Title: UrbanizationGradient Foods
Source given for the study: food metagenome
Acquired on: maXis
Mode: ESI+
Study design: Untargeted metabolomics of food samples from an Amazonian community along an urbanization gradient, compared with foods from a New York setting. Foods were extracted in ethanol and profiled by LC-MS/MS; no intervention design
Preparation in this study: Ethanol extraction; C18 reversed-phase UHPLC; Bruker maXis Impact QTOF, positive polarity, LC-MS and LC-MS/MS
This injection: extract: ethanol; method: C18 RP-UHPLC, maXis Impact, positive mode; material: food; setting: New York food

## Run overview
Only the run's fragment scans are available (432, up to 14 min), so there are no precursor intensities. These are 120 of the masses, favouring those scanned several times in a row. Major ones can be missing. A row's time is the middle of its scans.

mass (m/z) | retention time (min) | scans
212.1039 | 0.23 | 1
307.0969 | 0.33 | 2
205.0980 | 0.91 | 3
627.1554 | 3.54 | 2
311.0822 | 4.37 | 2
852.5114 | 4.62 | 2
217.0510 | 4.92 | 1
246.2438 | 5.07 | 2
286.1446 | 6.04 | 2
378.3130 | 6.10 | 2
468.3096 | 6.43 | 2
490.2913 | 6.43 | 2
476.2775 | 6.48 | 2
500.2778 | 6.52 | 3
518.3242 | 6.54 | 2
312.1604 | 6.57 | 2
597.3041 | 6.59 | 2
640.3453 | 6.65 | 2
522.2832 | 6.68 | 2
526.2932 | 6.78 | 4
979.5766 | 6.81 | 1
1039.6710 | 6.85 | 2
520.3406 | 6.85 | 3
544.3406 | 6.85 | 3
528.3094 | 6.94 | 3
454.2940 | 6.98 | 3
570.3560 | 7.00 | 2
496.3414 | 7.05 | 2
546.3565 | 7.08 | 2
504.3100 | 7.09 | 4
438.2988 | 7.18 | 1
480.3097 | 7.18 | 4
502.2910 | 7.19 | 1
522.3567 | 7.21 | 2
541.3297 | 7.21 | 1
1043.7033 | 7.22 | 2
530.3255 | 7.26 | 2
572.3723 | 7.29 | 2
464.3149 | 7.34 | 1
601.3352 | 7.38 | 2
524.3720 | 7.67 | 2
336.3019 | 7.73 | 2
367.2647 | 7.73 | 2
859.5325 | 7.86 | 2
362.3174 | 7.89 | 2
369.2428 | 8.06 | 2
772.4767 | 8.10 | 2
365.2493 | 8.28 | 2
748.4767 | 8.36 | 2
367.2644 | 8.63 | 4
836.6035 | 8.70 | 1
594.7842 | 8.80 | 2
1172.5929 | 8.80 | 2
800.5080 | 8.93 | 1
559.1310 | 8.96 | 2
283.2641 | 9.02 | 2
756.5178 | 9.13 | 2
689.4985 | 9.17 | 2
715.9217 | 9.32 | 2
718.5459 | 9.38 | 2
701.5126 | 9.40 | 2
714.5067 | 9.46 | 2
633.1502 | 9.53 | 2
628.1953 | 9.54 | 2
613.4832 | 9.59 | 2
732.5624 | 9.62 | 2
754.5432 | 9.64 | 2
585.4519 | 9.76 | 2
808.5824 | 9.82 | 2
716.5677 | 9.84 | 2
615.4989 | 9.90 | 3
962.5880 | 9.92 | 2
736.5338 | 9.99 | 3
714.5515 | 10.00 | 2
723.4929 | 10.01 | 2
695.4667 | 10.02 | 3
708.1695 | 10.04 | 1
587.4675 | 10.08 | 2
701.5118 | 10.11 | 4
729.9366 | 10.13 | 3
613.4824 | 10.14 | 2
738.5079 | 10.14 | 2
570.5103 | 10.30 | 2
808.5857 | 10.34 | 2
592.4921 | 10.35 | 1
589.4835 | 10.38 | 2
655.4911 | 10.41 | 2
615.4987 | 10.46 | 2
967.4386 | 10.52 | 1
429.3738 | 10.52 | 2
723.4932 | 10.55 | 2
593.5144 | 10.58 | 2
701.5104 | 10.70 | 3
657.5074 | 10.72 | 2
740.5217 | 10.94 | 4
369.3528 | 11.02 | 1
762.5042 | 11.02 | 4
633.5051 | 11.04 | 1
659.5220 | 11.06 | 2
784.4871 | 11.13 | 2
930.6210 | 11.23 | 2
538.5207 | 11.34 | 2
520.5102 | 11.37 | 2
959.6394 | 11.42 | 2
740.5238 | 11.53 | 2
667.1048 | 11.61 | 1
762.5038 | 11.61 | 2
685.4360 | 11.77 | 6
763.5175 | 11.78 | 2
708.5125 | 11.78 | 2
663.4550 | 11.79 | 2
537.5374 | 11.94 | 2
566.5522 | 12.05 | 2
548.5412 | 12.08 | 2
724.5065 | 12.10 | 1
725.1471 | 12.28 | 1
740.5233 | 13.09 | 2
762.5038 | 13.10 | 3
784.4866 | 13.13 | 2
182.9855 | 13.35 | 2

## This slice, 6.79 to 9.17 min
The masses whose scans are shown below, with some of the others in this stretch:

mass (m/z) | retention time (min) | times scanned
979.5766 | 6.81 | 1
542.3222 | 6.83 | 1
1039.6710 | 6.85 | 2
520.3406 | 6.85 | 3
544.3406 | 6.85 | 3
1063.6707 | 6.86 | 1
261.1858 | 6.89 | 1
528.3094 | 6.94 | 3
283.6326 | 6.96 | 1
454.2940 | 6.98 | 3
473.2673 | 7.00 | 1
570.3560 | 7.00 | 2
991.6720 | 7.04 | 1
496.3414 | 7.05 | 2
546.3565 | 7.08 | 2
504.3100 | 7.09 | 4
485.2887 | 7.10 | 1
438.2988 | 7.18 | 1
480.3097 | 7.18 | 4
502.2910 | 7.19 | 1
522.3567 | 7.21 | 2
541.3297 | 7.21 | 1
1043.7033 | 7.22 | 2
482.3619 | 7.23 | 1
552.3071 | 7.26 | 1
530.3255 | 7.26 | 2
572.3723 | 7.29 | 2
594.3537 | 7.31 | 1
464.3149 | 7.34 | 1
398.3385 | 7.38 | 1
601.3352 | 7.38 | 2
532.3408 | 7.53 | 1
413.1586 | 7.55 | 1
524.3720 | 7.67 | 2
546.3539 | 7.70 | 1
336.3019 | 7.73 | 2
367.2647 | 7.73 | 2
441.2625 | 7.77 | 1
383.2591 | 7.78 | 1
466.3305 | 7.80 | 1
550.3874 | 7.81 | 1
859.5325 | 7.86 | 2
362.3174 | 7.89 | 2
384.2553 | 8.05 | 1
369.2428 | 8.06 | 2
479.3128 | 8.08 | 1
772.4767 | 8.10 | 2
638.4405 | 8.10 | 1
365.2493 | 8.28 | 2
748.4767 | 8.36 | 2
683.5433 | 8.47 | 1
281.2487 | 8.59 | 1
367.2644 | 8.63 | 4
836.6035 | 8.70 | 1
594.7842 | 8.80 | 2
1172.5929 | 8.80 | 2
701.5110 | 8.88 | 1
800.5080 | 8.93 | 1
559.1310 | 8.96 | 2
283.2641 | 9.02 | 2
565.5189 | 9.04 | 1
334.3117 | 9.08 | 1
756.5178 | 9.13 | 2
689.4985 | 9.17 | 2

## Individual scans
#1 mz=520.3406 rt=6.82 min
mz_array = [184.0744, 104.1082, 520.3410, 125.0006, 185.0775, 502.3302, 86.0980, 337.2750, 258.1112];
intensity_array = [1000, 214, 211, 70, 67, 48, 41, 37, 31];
Assigned product ions: 502.3302 C26H49NO6P+, 184.0744 C5H15NO4P+, 125.0006 C2H6O4P+, 104.1082 C5H14NO+. Fragments are those of a lysophosphatidylcholine. Mass fits LPC 18:2, C26H50NO7P, as [M+H]+. Double-bond position and branching are not determined.

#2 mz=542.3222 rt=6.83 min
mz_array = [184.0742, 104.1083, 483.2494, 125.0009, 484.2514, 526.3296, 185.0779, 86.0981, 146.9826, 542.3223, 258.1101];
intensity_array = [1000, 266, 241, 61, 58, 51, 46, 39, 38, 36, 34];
Appears at about the same time as scan 1, and the two masses fit one molecule, C26H50NO7P, as [M+H]+ there and [M+Na]+ here. The ion is then C26H50NNaO7P+.

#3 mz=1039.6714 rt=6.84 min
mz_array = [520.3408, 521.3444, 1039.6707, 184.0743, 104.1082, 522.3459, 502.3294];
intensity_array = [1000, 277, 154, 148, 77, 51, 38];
Comes out with scan 1, and together they fit one molecule, C26H50NO7P, as [M+H]+ there and [2M+H]+ here. The ion is then C52H101N2O14P2+.

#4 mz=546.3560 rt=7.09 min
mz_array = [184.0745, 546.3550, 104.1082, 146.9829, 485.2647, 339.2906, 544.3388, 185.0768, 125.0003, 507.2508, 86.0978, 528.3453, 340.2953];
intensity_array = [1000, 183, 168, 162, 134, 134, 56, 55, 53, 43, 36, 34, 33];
Likely formula C28H52NO7P ([M+H]+, ion C28H53NO7P+). (p = 0.78) Likely class: Glycerophospholipids. A better scan would help confirm this.

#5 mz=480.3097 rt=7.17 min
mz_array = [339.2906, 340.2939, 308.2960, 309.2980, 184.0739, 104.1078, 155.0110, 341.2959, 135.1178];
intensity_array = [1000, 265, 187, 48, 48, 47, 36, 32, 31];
Peaks explained: 339.2906 C21H39O3+, 308.2960 C20H38NO+. Level 3: LPE 18:1 | C23H46NO7P | [M+H]+. The chain is known only by its carbons and double bonds.

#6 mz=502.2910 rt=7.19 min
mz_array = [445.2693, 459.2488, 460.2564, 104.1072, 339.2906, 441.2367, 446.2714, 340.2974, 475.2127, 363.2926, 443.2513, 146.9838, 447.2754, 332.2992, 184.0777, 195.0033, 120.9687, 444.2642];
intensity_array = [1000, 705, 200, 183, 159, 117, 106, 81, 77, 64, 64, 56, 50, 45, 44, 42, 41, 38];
Appears at about the same time as scan 5, and together they fit one molecule, C23H46NO7P, as [M+H]+ there and [M+Na]+ here. So this ion is probably C23H46NNaO7P+.

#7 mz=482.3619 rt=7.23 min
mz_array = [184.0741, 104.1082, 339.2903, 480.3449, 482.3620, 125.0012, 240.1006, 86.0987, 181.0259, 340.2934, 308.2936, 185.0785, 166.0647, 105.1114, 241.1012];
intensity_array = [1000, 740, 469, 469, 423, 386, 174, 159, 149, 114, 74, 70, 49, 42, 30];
Fragment formulas: 339.2903 C21H39O3+, 240.1006 C8H19NO5P+, 184.0741 C5H15NO4P+, 166.0647 C5H13NO3P+, 125.0012 C2H6O4P+, 104.1082 C5H14NO+. Probably LPC O-16:0, C24H52NO6P, as [M+H]+. (p = 0.75)

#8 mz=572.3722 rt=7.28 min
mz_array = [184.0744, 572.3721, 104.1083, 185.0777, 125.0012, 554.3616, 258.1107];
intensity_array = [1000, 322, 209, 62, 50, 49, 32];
Fragments: 554.3616 C30H53NO6P+, 184.0744 C5H15NO4P+, 125.0012 C2H6O4P+, 104.1083 C5H14NO+. lysophosphatidylcholine; LPC 22:4; C30H54NO7P; [M+H]+. The chain is known only by its carbons and double bonds.

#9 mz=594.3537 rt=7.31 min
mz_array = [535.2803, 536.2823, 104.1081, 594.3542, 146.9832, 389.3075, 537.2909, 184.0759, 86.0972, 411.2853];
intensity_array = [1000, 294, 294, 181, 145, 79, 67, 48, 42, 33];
Appears at about the same time as scan 8, and the two masses fit one molecule, C30H54NO7P, as [M+H]+ there and [M+Na]+ here. That would make the ion C30H54NNaO7P+.

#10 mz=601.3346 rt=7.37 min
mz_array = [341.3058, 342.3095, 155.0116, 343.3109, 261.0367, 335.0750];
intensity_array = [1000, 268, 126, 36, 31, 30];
Probably LPI 18:0, C27H53O12P, as [M+H]+. (p = 0.78)

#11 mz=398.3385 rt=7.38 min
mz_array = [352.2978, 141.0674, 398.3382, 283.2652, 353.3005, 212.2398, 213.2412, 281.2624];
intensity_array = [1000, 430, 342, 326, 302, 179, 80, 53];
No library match. Candidate ion formulas, none certain: C22H44N3O3+, score 0.75. The first would be C22H43N3O3 as [M+H]+. Mass differences fit C2H6O to 352.2978.

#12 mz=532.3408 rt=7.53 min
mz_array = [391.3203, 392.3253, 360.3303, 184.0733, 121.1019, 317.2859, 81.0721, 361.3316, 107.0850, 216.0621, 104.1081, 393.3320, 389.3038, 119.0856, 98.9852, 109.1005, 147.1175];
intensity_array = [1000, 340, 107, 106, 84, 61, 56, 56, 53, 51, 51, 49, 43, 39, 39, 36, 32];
Fragments: 360.3303 C24H42NO+, 317.2859 C22H37O+, 121.1019 C9H13+, 104.1081 C5H14NO+. Ion formula C27H51NO7P+; adduct and structure open.

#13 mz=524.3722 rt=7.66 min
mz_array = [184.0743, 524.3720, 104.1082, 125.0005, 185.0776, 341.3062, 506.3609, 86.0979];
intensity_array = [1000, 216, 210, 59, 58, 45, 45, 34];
LPC 18:0, C26H54NO7P, [M+H]+; lysophosphatidylcholine by its class-specific fragments. The spectrum gives chain length, not branching or attachment site.

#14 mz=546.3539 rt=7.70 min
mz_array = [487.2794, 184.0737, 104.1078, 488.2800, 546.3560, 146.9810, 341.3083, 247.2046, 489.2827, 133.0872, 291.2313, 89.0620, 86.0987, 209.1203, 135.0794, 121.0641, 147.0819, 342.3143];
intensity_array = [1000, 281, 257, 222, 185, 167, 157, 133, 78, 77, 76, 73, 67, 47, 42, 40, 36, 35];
Elutes with scan 13, and the two masses fit one molecule, C26H54NO7P, as [M+H]+ there and [M+Na]+ here. Fragments: 341.3083 C21H41O3+, 247.2046 C15H28NaO+, 104.1078 C5H14NO+. A weak lead: LPC 18:0, C26H54NO7P, [M+Na]+.

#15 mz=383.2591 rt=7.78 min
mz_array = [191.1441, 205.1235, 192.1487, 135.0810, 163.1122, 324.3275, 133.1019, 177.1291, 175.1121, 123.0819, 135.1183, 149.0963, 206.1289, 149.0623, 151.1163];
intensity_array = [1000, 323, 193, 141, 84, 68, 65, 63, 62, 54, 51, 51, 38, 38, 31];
Assigned ions: 205.1235 C13H17O2+, 191.1441 C13H19O+, 135.0810 C9H11O+. Likely formula C25H34O3 ([M+H]+, ion C25H35O3+). (p = 0.84) Likely class: Benzene and substituted derivatives.

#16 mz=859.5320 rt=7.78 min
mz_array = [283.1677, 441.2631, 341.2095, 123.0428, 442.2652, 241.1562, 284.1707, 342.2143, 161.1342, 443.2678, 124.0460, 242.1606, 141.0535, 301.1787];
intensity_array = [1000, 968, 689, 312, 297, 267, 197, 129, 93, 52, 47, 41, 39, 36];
Best ion formula, uncertain: C50H76NaO10+. (p = 0.80) Likely class: Prenol lipids.

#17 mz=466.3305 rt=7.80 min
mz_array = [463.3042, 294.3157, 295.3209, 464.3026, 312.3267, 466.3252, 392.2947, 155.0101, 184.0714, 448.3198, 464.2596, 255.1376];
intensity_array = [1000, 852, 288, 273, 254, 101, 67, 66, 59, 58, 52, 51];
Ion formula C23H49NO6P+; adduct and structure open. A better scan would help confirm this.

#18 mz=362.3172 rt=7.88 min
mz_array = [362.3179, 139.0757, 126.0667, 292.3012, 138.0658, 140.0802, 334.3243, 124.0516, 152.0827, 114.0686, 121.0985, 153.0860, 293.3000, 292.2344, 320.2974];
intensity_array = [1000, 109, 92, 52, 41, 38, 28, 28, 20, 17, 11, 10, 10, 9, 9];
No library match. Candidate ion formulas, none certain: C22H40N3O+, score 0.76. The first would be C22H39N3O as [M+H]+. Mass differences fit CO to 334.3243. By mass alone: 152.0827 C7H10N3O+, 126.0667 C5H8N3O+.

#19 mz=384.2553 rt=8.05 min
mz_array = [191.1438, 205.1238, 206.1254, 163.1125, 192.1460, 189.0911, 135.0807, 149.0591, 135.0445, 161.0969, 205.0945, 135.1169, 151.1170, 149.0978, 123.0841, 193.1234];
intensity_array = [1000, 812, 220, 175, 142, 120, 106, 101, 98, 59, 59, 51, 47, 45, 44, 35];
Best ion formula, uncertain: C24H34NO3+. (p = 0.56)

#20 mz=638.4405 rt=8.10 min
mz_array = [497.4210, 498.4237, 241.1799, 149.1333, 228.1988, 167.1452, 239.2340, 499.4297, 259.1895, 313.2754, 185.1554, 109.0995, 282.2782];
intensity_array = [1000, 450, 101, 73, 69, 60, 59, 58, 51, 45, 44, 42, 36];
Ion formula C32H65NO9P+; adduct and structure open. (p = 1.00) Likely class: Glycerophospholipids.

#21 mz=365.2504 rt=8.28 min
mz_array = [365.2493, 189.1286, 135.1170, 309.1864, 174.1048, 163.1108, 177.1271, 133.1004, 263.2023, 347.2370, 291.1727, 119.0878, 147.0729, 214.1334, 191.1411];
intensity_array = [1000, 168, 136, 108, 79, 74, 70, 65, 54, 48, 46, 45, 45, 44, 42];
Best ion formula, uncertain: C25H33O2+. A better scan would help confirm this. (p = 0.79).
Possible structures for C25H32O2 [M+H]+ (probability): 4,4,4',4',6,6',7,7'-octamethyl-2,2'-spirobi[3H-chromene], Cc1cc2c(cc1C)C(C)(C)CC1(CC(C)(C)c3cc(C)c(C)cc3O1)O2 0.12; Quinestrol, C#CC1(O)CCC2C3CCc4cc(OC5CCCC5)ccc4C3CCC21C 0.06; Cc1cc(Cc2cc(C)cc(C3CCCC3)c2O)c(O)c(C2CCCC2)c1 0.05; 4,4,4',4',5',6,7,8'-octamethyl-2,2'-spirobi[3H-chromene], Cc1cc2c(cc1C)C(C)(C)CC1(CC(C)(C)c3c(C)ccc(C)c3O1)O2 0.05; 4,4,4',4',6',7,7',8-octamethyl-2,2'-spirobi[3H-chromene], Cc1cc2c(cc1C)C(C)(C)CC1(CC(C)(C)c3ccc(C)c(C)c3O1)O2 0.05; none of these 0.67

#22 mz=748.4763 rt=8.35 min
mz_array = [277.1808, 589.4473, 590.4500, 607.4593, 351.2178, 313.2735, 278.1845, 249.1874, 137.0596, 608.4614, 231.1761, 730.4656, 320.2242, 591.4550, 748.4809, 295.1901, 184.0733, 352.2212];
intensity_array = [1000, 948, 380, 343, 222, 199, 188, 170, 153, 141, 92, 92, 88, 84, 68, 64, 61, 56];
Assigned ions: 607.4593 C36H63O7+, 351.2178 C20H31O5+, 320.2242 C19H30NO3+, 277.1808 C17H25O3+, 249.1874 C16H25O2+, 231.1761 C16H23O+. Best ion formula, uncertain: C38H71NO11P+. (p = 0.59)

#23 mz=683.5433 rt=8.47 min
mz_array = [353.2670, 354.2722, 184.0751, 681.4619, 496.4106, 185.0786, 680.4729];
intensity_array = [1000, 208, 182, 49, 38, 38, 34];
Ion formula C38H76NaO8+; adduct and structure open. (p = 0.95)

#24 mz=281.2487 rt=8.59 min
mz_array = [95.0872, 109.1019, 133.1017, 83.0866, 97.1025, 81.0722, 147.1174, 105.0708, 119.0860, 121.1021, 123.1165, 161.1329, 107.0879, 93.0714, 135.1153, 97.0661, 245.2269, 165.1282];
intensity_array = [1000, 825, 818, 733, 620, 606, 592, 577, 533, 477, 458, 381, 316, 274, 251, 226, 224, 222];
Ion formula C18H33O2+; adduct and structure open. (p = 1.00) Likely class: Fatty Acyls.

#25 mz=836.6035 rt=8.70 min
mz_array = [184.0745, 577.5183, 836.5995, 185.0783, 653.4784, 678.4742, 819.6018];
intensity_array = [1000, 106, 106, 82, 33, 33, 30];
A weak lead: PC 36:1;O3, C44H86NO11P, [M+H]+. (p = 0.56)

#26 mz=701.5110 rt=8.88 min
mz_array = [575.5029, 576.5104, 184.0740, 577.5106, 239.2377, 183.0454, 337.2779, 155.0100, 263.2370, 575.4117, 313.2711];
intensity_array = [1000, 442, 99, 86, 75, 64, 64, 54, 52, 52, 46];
Fragment formulas: 337.2779 C21H37O3+, 239.2377 C16H31O+, 183.0454 C12H7O2+. Ion formula C39H74O8P+; adduct and structure open.

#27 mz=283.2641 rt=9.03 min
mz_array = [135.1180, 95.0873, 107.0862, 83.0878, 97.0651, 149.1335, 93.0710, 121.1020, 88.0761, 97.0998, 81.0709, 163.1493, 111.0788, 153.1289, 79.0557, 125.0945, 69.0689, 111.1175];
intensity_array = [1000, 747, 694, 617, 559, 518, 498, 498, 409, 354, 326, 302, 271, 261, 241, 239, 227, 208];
Assigned product ions: 135.1180 C10H15+, 107.0862 C8H11+. Likely formula C18H34O2 ([M+H]+, ion C18H35O2+). (p = 0.85)

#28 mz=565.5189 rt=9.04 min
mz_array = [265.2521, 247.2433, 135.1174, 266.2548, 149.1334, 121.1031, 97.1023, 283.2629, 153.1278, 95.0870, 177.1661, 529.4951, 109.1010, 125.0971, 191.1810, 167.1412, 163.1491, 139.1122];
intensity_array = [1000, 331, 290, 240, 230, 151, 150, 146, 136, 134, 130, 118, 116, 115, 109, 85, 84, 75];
Comes out with scan 27, and together they fit one molecule, C18H34O2, as [M+H]+ there and [2M+H]+ here. The ion is then C36H69O4+.

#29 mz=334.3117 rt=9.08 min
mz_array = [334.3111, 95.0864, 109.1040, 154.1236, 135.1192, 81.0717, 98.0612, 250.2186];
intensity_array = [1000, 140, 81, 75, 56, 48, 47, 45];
Ion formula C22H40NO+; adduct and structure open. (p = 1.00)

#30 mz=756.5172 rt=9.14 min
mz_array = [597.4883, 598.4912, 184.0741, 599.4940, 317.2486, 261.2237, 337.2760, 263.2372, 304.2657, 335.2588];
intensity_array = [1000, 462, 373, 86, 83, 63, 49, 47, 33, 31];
Fragments: 597.4883 C32H70O7P+, 184.0741 C5H15NO4P+. A weak lead: PE 36:4;O, C41H74NO9P, [M+H]+. (p = 0.61)

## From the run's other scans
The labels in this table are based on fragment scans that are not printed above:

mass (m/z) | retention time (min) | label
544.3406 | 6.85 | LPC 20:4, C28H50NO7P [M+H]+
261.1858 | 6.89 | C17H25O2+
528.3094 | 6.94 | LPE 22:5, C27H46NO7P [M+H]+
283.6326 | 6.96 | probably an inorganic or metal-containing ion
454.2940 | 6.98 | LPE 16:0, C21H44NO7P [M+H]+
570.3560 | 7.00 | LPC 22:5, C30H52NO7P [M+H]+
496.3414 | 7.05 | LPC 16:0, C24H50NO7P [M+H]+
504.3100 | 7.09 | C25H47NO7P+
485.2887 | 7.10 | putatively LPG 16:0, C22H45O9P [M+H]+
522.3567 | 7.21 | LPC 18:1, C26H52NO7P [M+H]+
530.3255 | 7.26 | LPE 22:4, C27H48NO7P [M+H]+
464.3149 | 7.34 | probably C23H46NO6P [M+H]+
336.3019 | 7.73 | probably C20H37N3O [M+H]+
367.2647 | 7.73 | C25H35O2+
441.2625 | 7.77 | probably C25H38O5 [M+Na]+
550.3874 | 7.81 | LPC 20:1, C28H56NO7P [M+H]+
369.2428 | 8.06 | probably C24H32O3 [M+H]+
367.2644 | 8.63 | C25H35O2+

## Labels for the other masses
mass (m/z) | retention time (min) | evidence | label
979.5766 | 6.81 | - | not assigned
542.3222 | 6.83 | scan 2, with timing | probably [M+Na]+ of the molecule that gives 520.3406 (LPC 18:2)
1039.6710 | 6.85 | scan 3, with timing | probably [2M+H]+ of the molecule that gives 520.3406 (LPC 18:2)
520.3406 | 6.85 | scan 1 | LPC 18:2, C26H50NO7P [M+H]+
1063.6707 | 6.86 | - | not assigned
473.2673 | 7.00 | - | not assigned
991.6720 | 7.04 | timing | probably [2M+H]+ of the molecule that gives 496.3414 (LPC 16:0)
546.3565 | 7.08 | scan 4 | probably C28H52NO7P [M+H]+
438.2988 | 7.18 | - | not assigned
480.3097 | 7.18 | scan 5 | LPE 18:1, C23H46NO7P [M+H]+
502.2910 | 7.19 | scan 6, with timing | probably [M+Na]+ of the molecule that gives 480.3097 (LPE 18:1)
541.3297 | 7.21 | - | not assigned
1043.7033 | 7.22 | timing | probably [2M+H]+ of the molecule that gives 522.3567 (LPC 18:1)
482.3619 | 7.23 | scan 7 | likely LPC O-16:0, C24H52NO6P [M+H]+
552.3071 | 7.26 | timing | probably [M+Na]+ of the molecule that gives 530.3255 (LPE 22:4)
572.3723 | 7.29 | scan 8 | LPC 22:4, C30H54NO7P [M+H]+
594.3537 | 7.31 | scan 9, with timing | probably [M+Na]+ of the molecule that gives 572.3723 (LPC 22:4)
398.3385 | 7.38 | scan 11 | not assigned
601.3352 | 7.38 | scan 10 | likely LPI 18:0, C27H53O12P [M+H]+
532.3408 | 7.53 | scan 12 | probably C27H51NO7P+
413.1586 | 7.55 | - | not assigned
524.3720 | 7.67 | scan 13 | LPC 18:0, C26H54NO7P [M+H]+
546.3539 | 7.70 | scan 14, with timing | probably [M+Na]+ of the molecule that gives 524.3720 (LPC 18:0)
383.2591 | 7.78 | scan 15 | probably C25H34O3 [M+H]+
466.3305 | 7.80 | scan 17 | probably C23H49NO6P+
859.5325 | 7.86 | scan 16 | tentatively C50H76NaO10+
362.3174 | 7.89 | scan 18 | not assigned
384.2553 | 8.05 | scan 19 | tentatively C24H34NO3+
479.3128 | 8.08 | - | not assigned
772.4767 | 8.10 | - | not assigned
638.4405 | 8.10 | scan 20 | C32H65NO9P+
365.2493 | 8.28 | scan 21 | tentatively C25H33O2+
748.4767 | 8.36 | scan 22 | tentatively C38H71NO11P+
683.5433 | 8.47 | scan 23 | C38H76NaO8+
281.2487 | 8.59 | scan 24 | C18H33O2+
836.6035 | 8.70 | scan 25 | tentatively PC 36:1;O3, C44H86NO11P [M+H]+
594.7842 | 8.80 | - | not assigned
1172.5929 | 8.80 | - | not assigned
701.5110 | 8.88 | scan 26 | probably C39H74O8P+
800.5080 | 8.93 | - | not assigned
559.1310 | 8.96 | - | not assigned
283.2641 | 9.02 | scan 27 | probably C18H34O2 [M+H]+
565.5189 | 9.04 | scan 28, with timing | probably [2M+H]+ of the molecule that gives 283.2641 (C18H34O2)
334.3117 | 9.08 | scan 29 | C22H40NO+
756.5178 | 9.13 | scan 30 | tentatively PE 36:4;O, C41H74NO9P [M+H]+
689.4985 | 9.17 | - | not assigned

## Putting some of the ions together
- At 6.85 min, 3 masses probably come from one molecule, LPC 18:2 (C26H50NO7P): 520.3406 [M+H]+, 542.3222 [M+Na]+ and 1039.6710 [2M+H]+.
- At 7.05 min, 2 masses probably come from one molecule, LPC 16:0 (C24H50NO7P): 496.3414 [M+H]+ and 991.6720 [2M+H]+.
- At 7.18 min, 2 masses probably come from one molecule, LPE 18:1 (C23H46NO7P): 480.3097 [M+H]+ and 502.2910 [M+Na]+.
- At 7.21 min, 2 masses probably come from one molecule, LPC 18:1 (C26H52NO7P): 522.3567 [M+H]+ and 1043.7033 [2M+H]+.
- At 7.26 min, 2 masses probably come from one molecule, LPE 22:4 (C27H48NO7P): 530.3255 [M+H]+ and 552.3071 [M+Na]+.
- At 7.29 min, 2 masses probably come from one molecule, LPC 22:4 (C30H54NO7P): 572.3723 [M+H]+ and 594.3537 [M+Na]+.
- At 7.67 min, 2 masses probably come from one molecule, LPC 18:0 (C26H54NO7P): 524.3720 [M+H]+ and 546.3539 [M+Na]+.
- At 9.02 min, 2 masses probably come from one molecule, C18H34O2: 283.2641 [M+H]+ and 565.5189 [2M+H]+.